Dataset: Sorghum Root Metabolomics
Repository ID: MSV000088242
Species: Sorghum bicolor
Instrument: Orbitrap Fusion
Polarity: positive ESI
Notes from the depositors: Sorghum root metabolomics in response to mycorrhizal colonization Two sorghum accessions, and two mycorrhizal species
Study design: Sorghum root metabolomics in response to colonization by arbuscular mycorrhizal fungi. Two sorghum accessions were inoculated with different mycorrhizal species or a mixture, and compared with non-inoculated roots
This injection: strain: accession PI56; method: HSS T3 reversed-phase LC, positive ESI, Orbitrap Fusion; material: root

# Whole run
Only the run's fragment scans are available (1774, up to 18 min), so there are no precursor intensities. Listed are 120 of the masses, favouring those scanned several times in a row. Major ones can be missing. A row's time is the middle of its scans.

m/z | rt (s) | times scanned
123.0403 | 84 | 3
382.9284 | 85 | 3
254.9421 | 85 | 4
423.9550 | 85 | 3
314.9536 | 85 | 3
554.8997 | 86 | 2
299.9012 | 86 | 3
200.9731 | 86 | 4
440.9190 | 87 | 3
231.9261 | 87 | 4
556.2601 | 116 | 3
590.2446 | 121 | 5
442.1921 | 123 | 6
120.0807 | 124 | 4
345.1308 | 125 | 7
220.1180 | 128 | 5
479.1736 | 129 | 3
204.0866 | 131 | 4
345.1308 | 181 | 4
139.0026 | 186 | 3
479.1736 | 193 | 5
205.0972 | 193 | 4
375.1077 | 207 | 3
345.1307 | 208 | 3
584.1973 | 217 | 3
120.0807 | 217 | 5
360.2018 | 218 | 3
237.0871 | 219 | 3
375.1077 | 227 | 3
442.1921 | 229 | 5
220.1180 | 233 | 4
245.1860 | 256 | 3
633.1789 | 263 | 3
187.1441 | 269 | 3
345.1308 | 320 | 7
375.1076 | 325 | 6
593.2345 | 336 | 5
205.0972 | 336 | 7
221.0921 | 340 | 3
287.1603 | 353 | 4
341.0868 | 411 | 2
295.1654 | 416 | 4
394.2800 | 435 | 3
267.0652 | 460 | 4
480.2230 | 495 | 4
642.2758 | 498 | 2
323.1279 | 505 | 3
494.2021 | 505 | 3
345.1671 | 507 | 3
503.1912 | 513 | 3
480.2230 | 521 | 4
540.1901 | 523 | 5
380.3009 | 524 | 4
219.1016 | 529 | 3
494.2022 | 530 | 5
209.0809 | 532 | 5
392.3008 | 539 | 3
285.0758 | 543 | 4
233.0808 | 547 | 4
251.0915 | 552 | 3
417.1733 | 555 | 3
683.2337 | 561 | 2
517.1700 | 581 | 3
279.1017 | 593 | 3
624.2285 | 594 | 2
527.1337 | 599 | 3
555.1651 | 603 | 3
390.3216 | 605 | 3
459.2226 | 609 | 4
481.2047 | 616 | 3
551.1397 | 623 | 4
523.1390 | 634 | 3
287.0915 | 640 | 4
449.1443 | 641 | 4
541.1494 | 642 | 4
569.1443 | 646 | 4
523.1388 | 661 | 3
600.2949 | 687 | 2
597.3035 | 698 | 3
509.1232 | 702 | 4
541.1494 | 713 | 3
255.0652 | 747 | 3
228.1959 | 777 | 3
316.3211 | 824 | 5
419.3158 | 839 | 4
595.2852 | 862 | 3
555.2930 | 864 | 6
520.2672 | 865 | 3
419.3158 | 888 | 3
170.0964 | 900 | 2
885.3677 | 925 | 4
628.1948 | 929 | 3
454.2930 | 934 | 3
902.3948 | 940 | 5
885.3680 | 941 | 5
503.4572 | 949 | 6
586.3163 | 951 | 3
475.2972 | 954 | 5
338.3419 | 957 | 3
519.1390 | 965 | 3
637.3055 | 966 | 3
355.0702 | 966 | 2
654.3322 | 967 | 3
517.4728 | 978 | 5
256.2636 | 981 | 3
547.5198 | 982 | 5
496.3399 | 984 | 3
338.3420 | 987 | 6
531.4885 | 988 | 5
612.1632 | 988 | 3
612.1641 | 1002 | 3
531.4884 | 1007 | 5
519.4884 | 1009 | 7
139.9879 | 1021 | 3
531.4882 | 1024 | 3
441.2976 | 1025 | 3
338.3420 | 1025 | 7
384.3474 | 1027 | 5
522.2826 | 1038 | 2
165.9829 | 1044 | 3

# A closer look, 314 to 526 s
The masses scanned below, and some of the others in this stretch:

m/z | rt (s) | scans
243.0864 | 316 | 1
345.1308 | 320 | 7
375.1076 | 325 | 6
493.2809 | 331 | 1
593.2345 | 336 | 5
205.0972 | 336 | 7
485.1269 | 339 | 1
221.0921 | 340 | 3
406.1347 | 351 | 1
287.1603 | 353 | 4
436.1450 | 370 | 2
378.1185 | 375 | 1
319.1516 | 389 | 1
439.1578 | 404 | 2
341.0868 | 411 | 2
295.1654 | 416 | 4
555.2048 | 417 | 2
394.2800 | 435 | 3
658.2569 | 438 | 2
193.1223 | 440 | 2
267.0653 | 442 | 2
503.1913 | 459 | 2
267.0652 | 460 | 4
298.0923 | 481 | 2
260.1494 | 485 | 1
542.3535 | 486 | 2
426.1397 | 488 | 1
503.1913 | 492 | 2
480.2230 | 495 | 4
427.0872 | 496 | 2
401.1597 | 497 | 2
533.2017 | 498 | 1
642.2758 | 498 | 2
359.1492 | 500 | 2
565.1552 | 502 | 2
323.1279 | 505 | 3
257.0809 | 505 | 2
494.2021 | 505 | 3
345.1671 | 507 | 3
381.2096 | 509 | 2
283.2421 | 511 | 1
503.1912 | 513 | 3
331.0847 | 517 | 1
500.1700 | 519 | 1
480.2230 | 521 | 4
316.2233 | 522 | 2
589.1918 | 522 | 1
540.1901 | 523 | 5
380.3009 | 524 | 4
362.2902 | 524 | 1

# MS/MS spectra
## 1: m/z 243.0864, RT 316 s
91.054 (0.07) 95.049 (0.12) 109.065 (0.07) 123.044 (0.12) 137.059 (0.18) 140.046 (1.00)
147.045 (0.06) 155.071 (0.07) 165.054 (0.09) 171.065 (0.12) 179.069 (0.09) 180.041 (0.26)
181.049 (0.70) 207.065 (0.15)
C11H15O6+; most likely C11H14O6 as [M+H]+. No structure assigned. Likely class: Organooxygen compounds.
Possible structures for C11H14O6 [M+H]+ (probability):
2,3-dihydroxy-1-(4-hydroxy-3,5-dimethoxyphenyl)propan-1-one, COc1cc(C(=O)C(O)CO)cc(OC)c1O 0.48
methyl 2-hydroxy-2-(4-hydroxy-3,5-dimethoxyphenyl)acetate, COC(=O)C(O)c1cc(OC)c(O)c(OC)c1 0.04
not listed 0.48
Peak formulas, by exact mass:
m/z 91.054 C7H7+ (C4H8O6 lost)
m/z 95.049 C6H7O+ (C5H8O5 lost)
m/z 109.065 C7H9O+ (C4H6O5 lost)
m/z 123.044 C7H7O2+ (C4H8O4 lost)
m/z 137.059 C8H9O2+ (C3H6O4 lost)
m/z 140.046 C7H8O3+•
m/z 147.045 C9H7O2+
m/z 155.071 C8H11O3+ (C3H4O3 lost)
m/z 165.054 C9H9O3+ (C2H6O3 lost)
m/z 171.065 C8H11O4+ (C3H4O2 lost)
m/z 179.069 C10H11O3+ (CH2O2 + H2O lost)
m/z 180.041 C9H8O4+•
m/z 181.049 C9H9O4+ (C2H6O2 lost)
m/z 207.065 C11H11O4+ (2 H2O lost)

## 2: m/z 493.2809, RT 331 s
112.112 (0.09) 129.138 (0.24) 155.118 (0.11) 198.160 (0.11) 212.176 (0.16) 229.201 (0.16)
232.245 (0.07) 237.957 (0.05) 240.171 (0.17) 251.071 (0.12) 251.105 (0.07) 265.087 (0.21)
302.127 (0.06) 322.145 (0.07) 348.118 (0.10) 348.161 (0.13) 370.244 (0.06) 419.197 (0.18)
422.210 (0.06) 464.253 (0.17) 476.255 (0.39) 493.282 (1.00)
Ion formula C28H37N4O4+; adduct and structure open.
Peak formulas, by exact mass:
m/z 112.112 C7H14N+
m/z 129.138 C7H17N2+
m/z 155.118 C8H15N2O+
m/z 198.160 C10H20N3O+
m/z 212.176 C11H22N3O+
m/z 229.201 C11H25N4O+
m/z 265.087 C20H11N+•
m/z 302.127 C19H16N3O+ (C9H21NO3 lost)
m/z 348.161 C25H20N2+•
m/z 464.253 C27H34N3O4+ (CH3N lost)
m/z 493.282 C28H37N4O4+ precursor

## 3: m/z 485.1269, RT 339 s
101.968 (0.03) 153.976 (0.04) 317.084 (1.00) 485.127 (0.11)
Ion formula C19H26NaO13+; adduct and structure open.
Peak formulas, by exact mass:
m/z 317.084 C11H18NaO9+ (C8H8O4 lost)
m/z 485.127 C19H26NaO13+ precursor

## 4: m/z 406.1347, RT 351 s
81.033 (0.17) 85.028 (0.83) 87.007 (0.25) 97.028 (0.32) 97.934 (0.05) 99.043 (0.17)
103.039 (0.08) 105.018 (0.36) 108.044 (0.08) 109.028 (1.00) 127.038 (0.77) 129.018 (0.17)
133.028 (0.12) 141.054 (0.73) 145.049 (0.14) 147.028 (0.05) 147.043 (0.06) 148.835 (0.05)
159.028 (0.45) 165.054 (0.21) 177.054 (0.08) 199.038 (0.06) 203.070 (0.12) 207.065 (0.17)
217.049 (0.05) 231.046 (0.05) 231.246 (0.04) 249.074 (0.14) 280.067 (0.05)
C16H24NO11+; most likely C16H20O11 as [M+NH4]+. No structure assigned. Likely class: Organooxygen compounds.
Possible structures for C16H20O11 [M+NH4]+ (probability):
COc1cc(OC2OC(COC(=O)CC(=O)O)C(O)C(O)C2O)ccc1O (in silico) 0.13
not listed 0.87
Peak formulas, by exact mass:
m/z 81.033 C5H5O+
m/z 85.028 C4H5O2+
m/z 87.007 C3H3O3+
m/z 97.028 C5H5O2+
m/z 99.043 C5H7O2+
m/z 103.039 C4H7O3+
m/z 105.018 C3H5O4+
m/z 109.028 C6H5O2+
m/z 127.038 C6H7O3+
m/z 129.018 C5H5O4+
m/z 133.028 C8H5O2+
m/z 141.054 C7H9O3+
m/z 145.049 C6H9O4+
m/z 147.028 C5H7O5+
m/z 147.043 C9H7O2+
m/z 159.028 C6H7O5+
m/z 165.054 C9H9O3+
m/z 177.054 C10H9O3+
m/z 199.038 C12H7O3+
m/z 203.070 C12H11O3+
m/z 207.065 C11H11O4+ (C5H13NO7 lost)
m/z 217.049 C12H9O4+
m/z 249.074 C13H13O5+

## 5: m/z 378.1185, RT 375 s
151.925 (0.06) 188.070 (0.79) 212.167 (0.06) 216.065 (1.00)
Ion formula C18H20NO8+; adduct and structure open.
Peak formulas, by exact mass:
m/z 188.070 C11H10NO2+ (C7H10O6 lost)
m/z 216.065 C12H10NO3+ (C6H10O5 lost)

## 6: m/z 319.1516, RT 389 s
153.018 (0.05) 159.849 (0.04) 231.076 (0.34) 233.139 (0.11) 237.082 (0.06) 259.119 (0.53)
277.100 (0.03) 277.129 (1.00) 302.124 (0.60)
Tentative composition C14H19N6O3+.
Peak formulas, by exact mass:
m/z 231.076 C12H11N2O3+ (C2H8N4 lost)
m/z 233.139 C12H17N4O+ (C2H2N2O2 lost)
m/z 259.119 C13H15N4O2+ (CH4N2O lost)
m/z 277.129 C13H17N4O3+ (CH2N2 lost)
m/z 302.124 C14H16N5O3+ (NH3 lost)

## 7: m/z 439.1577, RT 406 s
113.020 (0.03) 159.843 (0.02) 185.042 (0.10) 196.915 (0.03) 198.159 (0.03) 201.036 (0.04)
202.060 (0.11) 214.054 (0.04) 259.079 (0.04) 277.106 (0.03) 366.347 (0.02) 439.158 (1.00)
C19H28NaO10+; most likely C19H28O10 as [M+Na]+. No structure assigned.
Possible structures for C19H28O10 [M+Na]+ (probability):
COc1cc(C=CCO)ccc1OC(CO)COC1OC(CO)C(O)C(O)C1O 0.41
not listed 0.59
Peak formulas, by exact mass:
m/z 113.020 C3H6NaO3+
m/z 185.042 C6H10NaO5+
m/z 201.036 C6H10NaO6+
m/z 202.060 C10H11NaO3+•
m/z 259.079 C9H16NaO7+ (C10H12O3 lost)
m/z 277.106 C15H17O5+
m/z 439.158 C19H28NaO10+ precursor

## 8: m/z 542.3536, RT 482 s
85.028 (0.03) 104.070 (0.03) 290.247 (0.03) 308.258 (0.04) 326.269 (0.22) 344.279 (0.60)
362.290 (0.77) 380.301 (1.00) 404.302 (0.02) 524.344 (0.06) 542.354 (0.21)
C25H52NO11+; most likely C25H51NO11 as [M+H]+. No structure assigned.
Peak formulas, by exact mass:
m/z 344.279 C19H38NO4+ (C6H14O7 lost)
m/z 362.290 C19H40NO5+ (C6H12O6 lost)
m/z 380.301 C19H42NO6+ (C6H10O5 lost)
m/z 542.354 C25H52NO11+ precursor

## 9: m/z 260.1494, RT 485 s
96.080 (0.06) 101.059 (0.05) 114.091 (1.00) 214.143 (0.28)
C12H22NO5+; most likely C12H21NO5 as [M+H]+. No structure assigned.
Possible structures for C12H21NO5 [M+H]+ (probability):
6-(5-carboxypentylamino)-6-oxohexanoic acid, O=C(O)CCCCCNC(=O)CCCCC(=O)O 0.46
6-(6-aminohexanoyloxy)-6-oxohexanoic acid, NCCCCCC(=O)OC(=O)CCCCC(=O)O 0.07
not listed 0.47
Peak formulas, by exact mass:
m/z 96.080 C6H10N+ (C6H12O5 lost)
m/z 101.059 C5H9O2+ (C7H13NO3 lost)
m/z 114.091 C6H12NO+ (C6H10O4 lost)
m/z 214.143 C11H20NO3+ (CH2O2 lost)

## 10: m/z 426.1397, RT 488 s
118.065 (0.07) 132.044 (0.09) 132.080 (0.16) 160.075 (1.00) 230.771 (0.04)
Ion formula C19H24NO10+; adduct and structure open.
Peak formulas, by exact mass:
m/z 118.065 C8H8N+
m/z 132.044 C8H6NO+
m/z 132.080 C9H10N+
m/z 160.075 C10H10NO+

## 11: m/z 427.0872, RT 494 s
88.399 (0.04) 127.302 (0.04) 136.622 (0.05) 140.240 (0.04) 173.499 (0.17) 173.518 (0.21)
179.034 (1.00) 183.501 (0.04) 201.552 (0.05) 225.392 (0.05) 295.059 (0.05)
Tentative composition C18H19O12+. A better scan would help confirm this.
Possible structures for C18H18O12 [M+H]+ (probability):
O=C(O)CC(=O)OCC1OC(Oc2cc3ccc(=O)oc3cc2O)C(O)C(O)C1O 0.17
not listed 0.83
Peak formulas, by exact mass:
m/z 179.034 C9H7O4+
m/z 295.059 C17H11O5+

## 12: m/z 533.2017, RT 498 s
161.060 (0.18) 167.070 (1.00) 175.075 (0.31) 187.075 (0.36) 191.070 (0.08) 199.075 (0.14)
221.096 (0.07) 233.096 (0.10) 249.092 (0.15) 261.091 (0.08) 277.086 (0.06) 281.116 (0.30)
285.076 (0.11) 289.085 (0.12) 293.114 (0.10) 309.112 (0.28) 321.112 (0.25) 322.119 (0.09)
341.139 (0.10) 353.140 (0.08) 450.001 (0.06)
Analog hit: Dehydrodiconiferyl alcohol 4-O-beta-D-glucopyranoside | COc1cc(C2Oc3c(OC)cc(C=CCO)cc3C2CO)ccc1OC1OC(CO)C(O)C(O)C1O | [M+H-H2O]+ | delta +30.0106 | +CH2O. Ion formula C27H33O11+. The scaffold is a hypothesis.
Peak formulas, by exact mass:
m/z 161.060 C10H9O2+
m/z 167.070 C9H11O3+
m/z 175.075 C11H11O2+
m/z 187.075 C12H11O2+
m/z 191.070 C11H11O3+
m/z 199.075 C13H11O2+
m/z 221.096 C16H13O+
m/z 233.096 C17H13O+
m/z 261.091 C18H13O2+
m/z 277.086 C18H13O3+
m/z 281.116 C18H17O3+
m/z 289.085 C19H13O3+
m/z 309.112 C19H17O4+

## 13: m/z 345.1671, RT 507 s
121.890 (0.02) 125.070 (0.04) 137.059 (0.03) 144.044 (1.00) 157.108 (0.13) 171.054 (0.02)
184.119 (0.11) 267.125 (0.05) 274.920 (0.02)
C16H21N6O3+; most likely C16H20N6O3 as [M+H]+. No structure assigned. Likely class: Indoles and derivatives.
Possible structures for C16H20N6O3 [M+H]+ (probability):
N=C(NO)C(=N)NCCCCNC(=O)C(=O)c1c[nH]c2ccccc12 (in silico) 0.13
N=C(N)NCCCCNC(=O)C(=NO)C(=O)c1c[nH]c2ccccc12 (in silico) 0.06
not listed 0.81
Peak formulas, by exact mass:
m/z 144.044 C9H6NO+
m/z 157.108 C6H13N4O+ (C10H8N2O2 lost)
m/z 184.119 C7H14N5O+ (C9H7NO2 lost)

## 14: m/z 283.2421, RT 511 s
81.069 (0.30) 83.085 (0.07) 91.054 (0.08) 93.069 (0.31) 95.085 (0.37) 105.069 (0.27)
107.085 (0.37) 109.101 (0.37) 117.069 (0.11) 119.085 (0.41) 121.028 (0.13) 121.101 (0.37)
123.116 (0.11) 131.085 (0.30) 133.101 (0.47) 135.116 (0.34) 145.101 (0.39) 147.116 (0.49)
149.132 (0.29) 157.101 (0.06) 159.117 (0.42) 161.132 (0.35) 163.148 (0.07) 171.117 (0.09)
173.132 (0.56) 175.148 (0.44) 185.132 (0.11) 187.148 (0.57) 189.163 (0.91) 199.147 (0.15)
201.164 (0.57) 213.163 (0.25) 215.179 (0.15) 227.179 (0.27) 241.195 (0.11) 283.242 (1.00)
Ion formula C21H31+; adduct and structure open.
Peak formulas, by exact mass:
m/z 81.069 C6H9+
m/z 83.085 C6H11+
m/z 91.054 C7H7+ (C14H24 lost)
m/z 93.069 C7H9+ (C14H22 lost)
m/z 95.085 C7H11+ (C14H20 lost)
m/z 105.069 C8H9+ (C13H22 lost)
m/z 107.085 C8H11+ (C13H20 lost)
m/z 109.101 C8H13+ (C13H18 lost)
m/z 117.069 C9H9+ (C12H22 lost)
m/z 119.085 C9H11+ (C12H20 lost)
m/z 121.101 C9H13+ (C12H18 lost)
m/z 123.116 C9H15+ (C12H16 lost)
m/z 131.085 C10H11+ (C11H20 lost)
m/z 133.101 C10H13+ (C11H18 lost)
m/z 135.116 C10H15+ (C11H16 lost)
m/z 145.101 C11H13+ (C10H18 lost)
m/z 147.116 C11H15+ (C10H16 lost)
m/z 149.132 C11H17+ (C10H14 lost)
m/z 157.101 C12H13+ (C9H18 lost)
m/z 159.117 C12H15+ (C9H16 lost)
m/z 161.132 C12H17+ (C9H14 lost)
m/z 163.148 C12H19+ (C9H12 lost)
m/z 171.117 C13H15+ (C8H16 lost)
m/z 173.132 C13H17+ (C8H14 lost)
m/z 175.148 C13H19+ (C8H12 lost)
m/z 185.132 C14H17+ (C7H14 lost)
m/z 187.148 C14H19+ (C7H12 lost)
m/z 189.163 C14H21+ (C7H10 lost)
m/z 199.147 C15H19+ (C6H12 lost)
m/z 201.164 C15H21+ (C6H10 lost)
m/z 213.163 C16H21+ (C5H10 lost)
m/z 215.179 C16H23+ (C5H8 lost)
m/z 227.179 C17H23+ (C4H8 lost)
m/z 241.195 C18H25+ (C3H6 lost)
m/z 283.242 C21H31+ precursor

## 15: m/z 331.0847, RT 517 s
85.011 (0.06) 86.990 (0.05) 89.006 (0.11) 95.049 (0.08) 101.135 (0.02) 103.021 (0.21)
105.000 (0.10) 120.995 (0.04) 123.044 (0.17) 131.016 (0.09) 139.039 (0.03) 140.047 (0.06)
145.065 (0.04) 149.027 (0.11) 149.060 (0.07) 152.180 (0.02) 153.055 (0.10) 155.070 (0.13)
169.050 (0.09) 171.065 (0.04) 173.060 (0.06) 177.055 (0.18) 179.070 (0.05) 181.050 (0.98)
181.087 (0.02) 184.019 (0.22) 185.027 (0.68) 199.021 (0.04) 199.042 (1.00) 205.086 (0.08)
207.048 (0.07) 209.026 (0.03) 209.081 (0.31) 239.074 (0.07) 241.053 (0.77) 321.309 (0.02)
C14H19O7S+; most likely C14H18O7S as [M+H]+. No structure assigned. Likely class: Organooxygen compounds.
Possible structures for C14H18O7S [M+H]+ (probability):
COc1cc(C(=O)CCSCC(O)C(=O)O)cc(OC)c1O (in silico) 0.15
not listed 0.85
Peak formulas, by exact mass:
m/z 85.011 C4H5S+
m/z 86.990 C3H3OS+
m/z 89.006 C3H5OS+
m/z 95.049 C6H7O+
m/z 103.021 C4H7OS+
m/z 105.000 C3H5O2S+
m/z 123.044 C7H7O2+
m/z 131.016 C5H7O2S+
m/z 145.065 C10H9O+ (C4H10O6S lost)
m/z 149.027 C5H9O3S+ (C9H10O4 lost)
m/z 149.060 C9H9O2+ (C5H10O5S lost)
m/z 153.055 C8H9O3+ (C6H10O4S lost)
m/z 155.070 C8H11O3+ (C6H8O4S lost)
m/z 169.050 C8H9O4+ (C6H10O3S lost)
m/z 171.065 C8H11O4+ (C6H8O3S lost)
m/z 173.060 C11H9O2+
m/z 177.055 C10H9O3+ (C4H10O4S lost)
m/z 179.070 C10H11O3+ (C4H8O4S lost)
m/z 181.050 C9H9O4+ (C5H10O3S lost)
m/z 184.019 C8H8O3S+•
m/z 185.027 C8H9O3S+ (C6H10O4 lost)
m/z 199.021 C12H7OS+
m/z 199.042 C9H11O3S+ (C5H8O4 lost)
m/z 205.086 C12H13O3+ (C2H6O4S lost)
m/z 207.048 C11H11O2S+ (C3H8O5 lost)
m/z 209.081 C11H13O4+ (C3H6O3S lost)
m/z 239.074 C12H15O3S+ (C2H4O4 lost)
m/z 241.053 C11H13O4S+ (C3H6O3 lost)

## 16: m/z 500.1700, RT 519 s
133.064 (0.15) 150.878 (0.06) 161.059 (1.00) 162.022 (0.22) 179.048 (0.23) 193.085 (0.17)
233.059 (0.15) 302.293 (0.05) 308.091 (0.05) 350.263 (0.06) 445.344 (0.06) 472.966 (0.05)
C21H30N3O9S+; most likely C21H29N3O9S as [M+H]+. No structure assigned. Likely class: Carboxylic acids and derivatives.
Possible structures for C21H29N3O9S [M+H]+ (probability):
S-sinapylglutathione, COc1cc(C=CCSCC(NC(=O)CCC(N)C(=O)O)C(=O)NCC(=O)O)cc(OC)c1O 0.43
sinapyl-glutathione, COc1cc(C=CCNC(CCC(=O)NC(CS)C(=O)NCC(=O)O)C(=O)O)cc(OC)c1O 0.06
not listed 0.51
Peak formulas, by exact mass:
m/z 133.064 C9H9O+
m/z 161.059 C10H9O2+
m/z 162.022 C5H8NO3S+
m/z 193.085 C11H13O3+

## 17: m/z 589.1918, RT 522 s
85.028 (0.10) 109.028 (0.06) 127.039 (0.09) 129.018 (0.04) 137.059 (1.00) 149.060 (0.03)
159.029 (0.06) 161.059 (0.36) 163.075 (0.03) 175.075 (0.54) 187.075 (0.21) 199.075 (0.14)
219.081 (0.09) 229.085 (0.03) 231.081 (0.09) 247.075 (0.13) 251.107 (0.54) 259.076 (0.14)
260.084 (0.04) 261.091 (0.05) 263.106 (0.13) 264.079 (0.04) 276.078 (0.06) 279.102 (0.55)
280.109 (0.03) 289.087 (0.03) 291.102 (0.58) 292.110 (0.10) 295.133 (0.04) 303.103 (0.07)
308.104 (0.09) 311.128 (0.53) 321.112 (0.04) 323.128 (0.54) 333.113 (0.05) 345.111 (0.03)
Ion formula C29H33O13+; adduct and structure open.
Peak formulas, by exact mass:
m/z 85.028 C4H5O2+
m/z 109.028 C6H5O2+
m/z 127.039 C6H7O3+
m/z 137.059 C8H9O2+
m/z 159.029 C6H7O5+
m/z 161.059 C10H9O2+
m/z 175.075 C11H11O2+
m/z 187.075 C12H11O2+
m/z 199.075 C13H11O2+
m/z 231.081 C17H11O+
m/z 247.075 C17H11O2+
m/z 251.107 C17H15O2+
m/z 261.091 C18H13O2+
m/z 263.106 C18H15O2+
m/z 279.102 C18H15O3+
m/z 291.102 C19H15O3+
m/z 295.133 C19H19O3+
m/z 311.128 C19H19O4+

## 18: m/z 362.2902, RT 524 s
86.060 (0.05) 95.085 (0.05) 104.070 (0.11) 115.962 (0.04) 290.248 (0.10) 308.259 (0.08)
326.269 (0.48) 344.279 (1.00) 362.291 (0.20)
Ion formula C19H40NO5+; adduct and structure open.
Peak formulas, by exact mass:
m/z 86.060 C4H8NO+
m/z 95.085 C7H11+
m/z 104.070 C4H10NO2+
m/z 326.269 C19H36NO3+ (2 H2O lost)
m/z 344.279 C19H38NO4+ (H2O lost)
m/z 362.291 C19H40NO5+ precursor

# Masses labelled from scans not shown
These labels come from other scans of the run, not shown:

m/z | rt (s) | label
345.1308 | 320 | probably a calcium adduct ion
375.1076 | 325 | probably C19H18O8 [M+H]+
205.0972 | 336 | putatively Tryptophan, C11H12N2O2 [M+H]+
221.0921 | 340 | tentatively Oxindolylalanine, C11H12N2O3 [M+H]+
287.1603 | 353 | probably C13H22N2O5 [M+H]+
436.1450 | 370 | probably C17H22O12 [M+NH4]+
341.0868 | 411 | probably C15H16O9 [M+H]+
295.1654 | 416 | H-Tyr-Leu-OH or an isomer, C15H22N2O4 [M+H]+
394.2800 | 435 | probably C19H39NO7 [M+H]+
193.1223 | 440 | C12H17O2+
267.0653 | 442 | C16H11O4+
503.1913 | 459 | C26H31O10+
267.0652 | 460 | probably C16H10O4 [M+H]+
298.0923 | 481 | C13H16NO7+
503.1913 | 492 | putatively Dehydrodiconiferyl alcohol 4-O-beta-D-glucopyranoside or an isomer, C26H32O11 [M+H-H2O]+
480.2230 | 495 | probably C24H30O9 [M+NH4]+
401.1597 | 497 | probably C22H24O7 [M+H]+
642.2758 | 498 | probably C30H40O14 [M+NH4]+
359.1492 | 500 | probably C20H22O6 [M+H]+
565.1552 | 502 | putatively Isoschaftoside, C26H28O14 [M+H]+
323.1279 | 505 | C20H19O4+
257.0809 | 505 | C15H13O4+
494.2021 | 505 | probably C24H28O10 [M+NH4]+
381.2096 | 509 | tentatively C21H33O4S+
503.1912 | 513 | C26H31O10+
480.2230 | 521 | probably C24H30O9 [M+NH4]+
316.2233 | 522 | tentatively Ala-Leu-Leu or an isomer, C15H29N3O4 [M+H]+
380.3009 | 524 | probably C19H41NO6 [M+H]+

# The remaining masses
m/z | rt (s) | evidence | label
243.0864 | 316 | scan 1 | probably C11H14O6 [M+H]+
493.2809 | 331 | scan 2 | C28H37N4O4+
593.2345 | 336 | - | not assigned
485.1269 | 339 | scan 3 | C19H26NaO13+
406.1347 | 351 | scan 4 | probably C16H20O11 [M+NH4]+
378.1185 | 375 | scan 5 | C18H20NO8+
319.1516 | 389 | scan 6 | tentatively C14H19N6O3+
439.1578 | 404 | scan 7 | probably C19H28O10 [M+Na]+
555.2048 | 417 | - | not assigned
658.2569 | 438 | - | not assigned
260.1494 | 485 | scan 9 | probably C12H21NO5 [M+H]+
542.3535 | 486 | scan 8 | probably C25H51NO11 [M+H]+
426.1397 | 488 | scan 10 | C19H24NO10+
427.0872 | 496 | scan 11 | tentatively C18H19O12+
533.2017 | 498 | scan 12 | C27H33O11+
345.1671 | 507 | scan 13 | probably C16H20N6O3 [M+H]+
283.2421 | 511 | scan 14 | C21H31+
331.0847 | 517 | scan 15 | probably C14H18O7S [M+H]+
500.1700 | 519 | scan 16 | probably C21H29N3O9S [M+H]+
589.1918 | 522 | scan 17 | C29H33O13+
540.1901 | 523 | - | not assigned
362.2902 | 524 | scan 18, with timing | probably [M+H-H2O]+ of the molecule that gives 380.3009 (C19H41NO6)

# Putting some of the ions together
- At 524 s, 2 masses probably come from one molecule, C19H41NO6: 380.3009 [M+H]+ and 362.2902 [M+H-H2O]+.